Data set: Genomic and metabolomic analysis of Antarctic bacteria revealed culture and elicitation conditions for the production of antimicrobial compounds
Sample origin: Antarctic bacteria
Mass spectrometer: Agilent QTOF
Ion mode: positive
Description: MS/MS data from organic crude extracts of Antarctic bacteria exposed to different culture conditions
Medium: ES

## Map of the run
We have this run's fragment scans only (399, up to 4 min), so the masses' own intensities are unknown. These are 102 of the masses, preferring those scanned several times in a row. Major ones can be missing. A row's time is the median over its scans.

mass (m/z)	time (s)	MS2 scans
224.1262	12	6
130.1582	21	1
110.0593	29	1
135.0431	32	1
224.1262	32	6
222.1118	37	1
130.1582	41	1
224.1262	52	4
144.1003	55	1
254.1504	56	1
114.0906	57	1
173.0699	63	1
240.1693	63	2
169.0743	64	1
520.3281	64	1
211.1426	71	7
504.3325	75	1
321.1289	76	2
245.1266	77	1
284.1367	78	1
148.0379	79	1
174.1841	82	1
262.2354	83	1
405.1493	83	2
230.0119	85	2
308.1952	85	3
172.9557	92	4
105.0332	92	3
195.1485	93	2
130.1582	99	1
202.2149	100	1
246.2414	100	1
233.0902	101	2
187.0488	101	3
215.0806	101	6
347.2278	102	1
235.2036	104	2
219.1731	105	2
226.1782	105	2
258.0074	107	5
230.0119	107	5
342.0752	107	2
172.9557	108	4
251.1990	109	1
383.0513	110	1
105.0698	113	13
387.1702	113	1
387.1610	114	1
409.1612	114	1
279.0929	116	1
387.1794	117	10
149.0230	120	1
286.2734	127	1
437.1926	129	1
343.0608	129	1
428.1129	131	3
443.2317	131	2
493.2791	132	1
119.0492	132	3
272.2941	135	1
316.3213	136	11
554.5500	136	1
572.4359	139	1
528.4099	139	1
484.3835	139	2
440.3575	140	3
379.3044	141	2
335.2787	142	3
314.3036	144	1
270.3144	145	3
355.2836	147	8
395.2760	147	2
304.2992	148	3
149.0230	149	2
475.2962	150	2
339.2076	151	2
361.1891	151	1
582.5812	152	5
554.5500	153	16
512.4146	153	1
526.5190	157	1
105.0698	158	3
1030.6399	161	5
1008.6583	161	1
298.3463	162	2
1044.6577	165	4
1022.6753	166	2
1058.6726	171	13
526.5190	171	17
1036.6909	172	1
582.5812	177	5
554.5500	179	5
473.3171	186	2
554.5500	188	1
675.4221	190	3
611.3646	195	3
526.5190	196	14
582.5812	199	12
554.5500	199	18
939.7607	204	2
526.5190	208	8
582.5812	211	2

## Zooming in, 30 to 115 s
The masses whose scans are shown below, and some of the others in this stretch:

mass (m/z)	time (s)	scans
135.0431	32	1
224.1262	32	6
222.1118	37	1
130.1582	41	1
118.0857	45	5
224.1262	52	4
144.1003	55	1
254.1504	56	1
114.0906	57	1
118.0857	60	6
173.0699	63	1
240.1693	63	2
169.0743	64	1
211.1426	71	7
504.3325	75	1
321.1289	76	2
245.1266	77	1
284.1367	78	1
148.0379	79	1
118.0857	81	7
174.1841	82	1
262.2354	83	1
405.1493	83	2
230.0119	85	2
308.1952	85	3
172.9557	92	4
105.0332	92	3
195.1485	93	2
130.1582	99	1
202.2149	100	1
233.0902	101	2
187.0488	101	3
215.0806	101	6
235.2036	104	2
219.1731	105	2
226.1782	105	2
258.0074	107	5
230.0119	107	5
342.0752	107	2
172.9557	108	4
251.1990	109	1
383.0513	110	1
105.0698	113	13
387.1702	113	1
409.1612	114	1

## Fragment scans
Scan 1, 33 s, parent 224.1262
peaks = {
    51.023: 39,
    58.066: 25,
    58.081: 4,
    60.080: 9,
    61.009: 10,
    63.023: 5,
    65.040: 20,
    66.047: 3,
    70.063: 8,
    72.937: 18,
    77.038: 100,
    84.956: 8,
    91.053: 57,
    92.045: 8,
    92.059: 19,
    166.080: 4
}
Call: Composition C12H18NO3+; not identified further. This scan alone may not settle the call.
Peak assignments: 51.023 = C4H3+ loss of C8H15NO3; 58.066 = C3H8N+ loss of C9H10O3; 60.080 = C3H10N+ loss of C9H8O3; 63.023 = C5H3+ loss of C7H15NO3; 77.038 = C6H5+ loss of C6H13NO3; 91.053 = C7H7+ loss of C5H11NO3

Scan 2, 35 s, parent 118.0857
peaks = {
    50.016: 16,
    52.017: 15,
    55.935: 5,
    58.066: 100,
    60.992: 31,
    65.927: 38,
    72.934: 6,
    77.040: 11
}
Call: Composition C5H12NO2+; not identified further. This scan alone may not settle the call.
Peak assignments: 52.017 = C3H2N+; 58.066 = C3H8N+ loss of C2H4O2

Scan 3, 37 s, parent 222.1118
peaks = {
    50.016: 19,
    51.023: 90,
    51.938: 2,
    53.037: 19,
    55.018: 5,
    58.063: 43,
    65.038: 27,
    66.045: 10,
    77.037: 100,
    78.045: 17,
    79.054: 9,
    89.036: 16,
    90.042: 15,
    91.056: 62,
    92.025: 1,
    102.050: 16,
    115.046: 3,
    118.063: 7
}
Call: C12H16NO3+; most likely C12H15NO3 as [M+H]+. No structure assigned.

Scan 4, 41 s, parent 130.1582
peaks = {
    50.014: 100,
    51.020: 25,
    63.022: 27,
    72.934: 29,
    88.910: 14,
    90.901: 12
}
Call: Tentative composition C8H20N+. This scan alone may not settle the call.

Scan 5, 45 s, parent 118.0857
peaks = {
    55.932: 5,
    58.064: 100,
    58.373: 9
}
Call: Composition C5H12NO2+; not identified further.
Peak assignments: 58.064 = C3H8N+ loss of C2H4O2

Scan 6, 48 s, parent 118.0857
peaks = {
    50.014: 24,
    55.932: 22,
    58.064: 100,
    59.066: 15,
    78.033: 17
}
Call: Composition C5H12NO2+; not identified further.
Peak assignments: 58.064 = C3H8N+ loss of C2H4O2

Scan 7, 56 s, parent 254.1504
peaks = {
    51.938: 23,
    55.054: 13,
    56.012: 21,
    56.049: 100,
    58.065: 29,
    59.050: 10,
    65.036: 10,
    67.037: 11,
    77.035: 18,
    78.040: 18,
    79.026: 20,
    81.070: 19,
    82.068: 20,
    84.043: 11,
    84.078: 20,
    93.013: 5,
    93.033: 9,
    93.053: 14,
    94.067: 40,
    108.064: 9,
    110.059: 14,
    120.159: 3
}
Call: Fragments with one fitting formula: 108.064 C3H10NO3+, 93.053 C3H9O3+, 59.050 C3H7O+, 58.065 C3H8N+, 56.049 C3H6N+, 56.012 C2H2NO+, 55.054 C4H7+.

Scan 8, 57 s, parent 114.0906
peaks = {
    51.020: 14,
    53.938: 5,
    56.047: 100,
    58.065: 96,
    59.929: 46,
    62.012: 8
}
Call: C6H12NO+; most likely C6H11NO as [M+H]+. No structure assigned. Some main peaks are unassigned, so the spectrum may be mixed.

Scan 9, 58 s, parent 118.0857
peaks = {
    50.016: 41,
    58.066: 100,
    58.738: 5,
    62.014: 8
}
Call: Tentative composition C5H12NO2+.
Peak assignments: 58.066 = C3H8N+ loss of C2H4O2

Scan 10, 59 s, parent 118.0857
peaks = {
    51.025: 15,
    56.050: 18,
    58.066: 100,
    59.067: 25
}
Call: Composition C5H12NO2+; not identified further.
Peak assignments: 56.050 = C3H6N+ loss of C2H6O2; 58.066 = C3H8N+ loss of C2H4O2

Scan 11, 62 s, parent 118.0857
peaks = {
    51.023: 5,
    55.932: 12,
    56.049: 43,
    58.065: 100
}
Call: Composition C5H12NO2+; not identified further.
Peak assignments: 51.023 = C4H3+; 56.049 = C3H6N+ loss of C2H6O2; 58.065 = C3H8N+ loss of C2H4O2

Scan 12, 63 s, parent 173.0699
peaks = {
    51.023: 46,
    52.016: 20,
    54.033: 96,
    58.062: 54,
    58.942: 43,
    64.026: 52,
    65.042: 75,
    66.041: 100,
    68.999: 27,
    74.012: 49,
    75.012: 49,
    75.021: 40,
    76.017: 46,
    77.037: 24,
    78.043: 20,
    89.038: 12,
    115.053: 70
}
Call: Composition C10H9N2O+; not identified further. This scan alone may not settle the call. Some main peaks are unassigned, so the spectrum may be mixed.

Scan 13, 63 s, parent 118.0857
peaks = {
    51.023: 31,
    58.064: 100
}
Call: Tentative composition C5H12NO2+.
Peak assignments: 51.023 = C4H3+; 58.064 = C3H8N+ loss of C2H4O2

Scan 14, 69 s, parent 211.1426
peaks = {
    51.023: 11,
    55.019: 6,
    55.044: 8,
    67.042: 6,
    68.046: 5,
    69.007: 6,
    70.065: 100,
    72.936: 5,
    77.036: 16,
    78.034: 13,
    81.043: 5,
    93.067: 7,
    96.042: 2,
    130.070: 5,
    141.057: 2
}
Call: C11H19N2O2+; most likely C11H18N2O2 as [M+H]+. No structure assigned.
Peak assignments: 51.023 = C4H3+ loss of C7H16N2O2; 55.019 = C3H3O+ loss of C8H16N2O; 69.007 = C2HN2O+ loss of C9H18O; 70.065 = C4H8N+ loss of C7H11NO2; 78.034 = C5H4N+ loss of C6H15NO2; 81.043 = C4H5N2+ loss of C7H14O2; 93.067 = C2H9N2O2+ loss of C9H10
Structure candidates for C11H18N2O2 [M+H]+, most likely first: Cyclo(proline-leucine), CC(C)CC1NC(=O)C2CCCN2C1=O 49%; not listed 51%

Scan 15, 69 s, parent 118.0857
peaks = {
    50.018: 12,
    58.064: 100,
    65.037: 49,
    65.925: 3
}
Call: Composition C5H12NO2+; not identified further.
Peak assignments: 58.064 = C3H8N+ loss of C2H4O2; 65.037 = C5H5+ loss of 2 H2O + NH3

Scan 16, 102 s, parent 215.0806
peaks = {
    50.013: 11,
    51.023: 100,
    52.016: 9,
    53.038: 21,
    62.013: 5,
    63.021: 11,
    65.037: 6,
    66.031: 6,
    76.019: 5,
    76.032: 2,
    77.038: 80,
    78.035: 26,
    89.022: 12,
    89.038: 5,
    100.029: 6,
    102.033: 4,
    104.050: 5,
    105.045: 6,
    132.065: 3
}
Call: Tentative composition C12H11N2O2+.
Peak assignments: 51.023 = C4H3+ loss of C8H8N2O2; 53.038 = C4H5+ loss of C8H6N2O2; 63.021 = C5H3+ loss of C7H8N2O2; 65.037 = C5H5+ loss of C7H6N2O2; 77.038 = C6H5+ loss of C6H6N2O2; 78.035 = C5H4N+ loss of C7H7NO2; 89.038 = C7H5+ loss of C5H6N2O2; 102.033 = C7H4N+ loss of C5H7NO2; 104.050 = C7H6N+ loss of C5H5NO2; 105.045 = C6H5N2+ loss of C6H6O2

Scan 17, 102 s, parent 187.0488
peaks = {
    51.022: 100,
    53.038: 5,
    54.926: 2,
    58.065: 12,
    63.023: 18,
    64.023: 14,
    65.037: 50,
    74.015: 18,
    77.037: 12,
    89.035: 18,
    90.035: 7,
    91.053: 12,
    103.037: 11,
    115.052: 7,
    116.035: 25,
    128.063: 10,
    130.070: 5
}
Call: The ion is best explained as C10H7N2O2+.
Peak assignments: 51.022 = C4H3+ loss of C6H4N2O2; 63.023 = C5H3+ loss of C5H4N2O2; 77.037 = C6H5+ loss of C4H2N2O2; 90.035 = C6H4N+ loss of C4H3NO2; 91.053 = C7H7+ loss of C3N2O2

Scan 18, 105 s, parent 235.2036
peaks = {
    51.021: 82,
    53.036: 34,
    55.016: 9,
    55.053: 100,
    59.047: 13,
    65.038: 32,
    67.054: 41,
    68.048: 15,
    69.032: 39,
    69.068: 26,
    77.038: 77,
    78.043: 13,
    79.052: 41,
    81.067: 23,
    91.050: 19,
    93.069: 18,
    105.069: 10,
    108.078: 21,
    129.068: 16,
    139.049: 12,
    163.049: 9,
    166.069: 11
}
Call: Fragments with one fitting formula: 69.068 C5H9+, 55.053 C4H7+.

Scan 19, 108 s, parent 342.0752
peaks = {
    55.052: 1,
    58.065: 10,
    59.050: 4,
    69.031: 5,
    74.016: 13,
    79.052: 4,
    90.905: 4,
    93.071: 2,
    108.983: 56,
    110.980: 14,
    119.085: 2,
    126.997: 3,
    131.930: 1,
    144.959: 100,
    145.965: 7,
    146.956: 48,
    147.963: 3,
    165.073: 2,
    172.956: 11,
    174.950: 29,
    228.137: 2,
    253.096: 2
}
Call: C15H18Cl2N3O2+; most likely C15H17Cl2N3O2 as [M+H]+. No structure assigned.
Peak assignments: 58.065 = C3H8N+; 59.050 = C3H7O+; 144.959 = C6H3Cl2+ loss of C9H15N3O2; 172.956 = C7H3Cl2O+ loss of C8H15N3O
Structure candidates for C15H17Cl2N3O2 [M+H]+, most likely first: Propiconazole, CCCC1COC(Cn2cncn2)(c2ccc(Cl)cc2Cl)O1 10%; not listed 90%

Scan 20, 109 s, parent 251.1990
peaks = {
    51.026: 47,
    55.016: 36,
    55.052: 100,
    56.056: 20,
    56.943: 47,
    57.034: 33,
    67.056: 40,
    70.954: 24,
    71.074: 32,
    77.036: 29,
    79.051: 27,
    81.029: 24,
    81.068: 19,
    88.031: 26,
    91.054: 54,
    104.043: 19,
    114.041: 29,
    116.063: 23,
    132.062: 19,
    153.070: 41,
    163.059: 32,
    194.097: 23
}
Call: Fragments with one fitting formula: 91.054 C7H7+, 57.034 C3H5O+, 55.016 C3H3O+. Often a marker: 91.054 (benzyl or tropylium); isomers are possible.

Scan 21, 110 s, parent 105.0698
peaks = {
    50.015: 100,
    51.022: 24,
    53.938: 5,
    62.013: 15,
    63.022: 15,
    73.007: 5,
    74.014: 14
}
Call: Composition C8H9+; not identified further.
Peak assignments: 51.022 = C4H3+ loss of C4H6; 63.022 = C5H3+ loss of C3H6

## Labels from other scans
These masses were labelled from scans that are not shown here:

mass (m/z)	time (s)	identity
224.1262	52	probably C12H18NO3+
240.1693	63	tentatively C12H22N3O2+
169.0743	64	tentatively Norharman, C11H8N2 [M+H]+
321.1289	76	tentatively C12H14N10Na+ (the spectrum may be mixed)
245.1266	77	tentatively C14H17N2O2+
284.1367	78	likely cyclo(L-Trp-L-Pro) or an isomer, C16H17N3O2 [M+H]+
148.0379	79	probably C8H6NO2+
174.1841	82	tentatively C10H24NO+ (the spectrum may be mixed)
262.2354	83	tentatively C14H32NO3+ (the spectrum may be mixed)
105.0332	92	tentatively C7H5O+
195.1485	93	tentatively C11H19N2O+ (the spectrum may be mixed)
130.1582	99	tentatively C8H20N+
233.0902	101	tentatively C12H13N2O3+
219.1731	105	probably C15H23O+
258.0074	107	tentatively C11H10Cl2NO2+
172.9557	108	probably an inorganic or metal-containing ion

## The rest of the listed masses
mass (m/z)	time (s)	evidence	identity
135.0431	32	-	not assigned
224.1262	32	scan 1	probably C12H18NO3+
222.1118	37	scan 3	probably C12H15NO3 [M+H]+
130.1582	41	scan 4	tentatively C8H20N+
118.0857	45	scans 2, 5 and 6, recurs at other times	probably C5H12NO2+ (perhaps background, or a peak's tail)
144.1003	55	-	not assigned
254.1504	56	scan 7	not assigned
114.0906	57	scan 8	probably C6H11NO [M+H]+ (the spectrum may be mixed)
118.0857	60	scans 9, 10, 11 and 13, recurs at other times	tentatively C5H12NO2+ (perhaps background, or a peak's tail)
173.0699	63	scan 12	probably C10H9N2O+ (the spectrum may be mixed)
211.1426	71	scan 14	probably C11H18N2O2 [M+H]+
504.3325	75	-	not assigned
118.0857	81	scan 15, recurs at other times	C5H12NO2+ (perhaps background, or a peak's tail)
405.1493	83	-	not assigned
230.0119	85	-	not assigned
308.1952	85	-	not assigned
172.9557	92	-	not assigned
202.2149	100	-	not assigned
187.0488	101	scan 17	C10H7N2O2+
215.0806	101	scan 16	tentatively C12H11N2O2+
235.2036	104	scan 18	not assigned
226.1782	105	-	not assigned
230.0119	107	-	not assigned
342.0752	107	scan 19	probably C15H17Cl2N3O2 [M+H]+
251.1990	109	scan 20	not assigned
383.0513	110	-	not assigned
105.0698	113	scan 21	C8H9+
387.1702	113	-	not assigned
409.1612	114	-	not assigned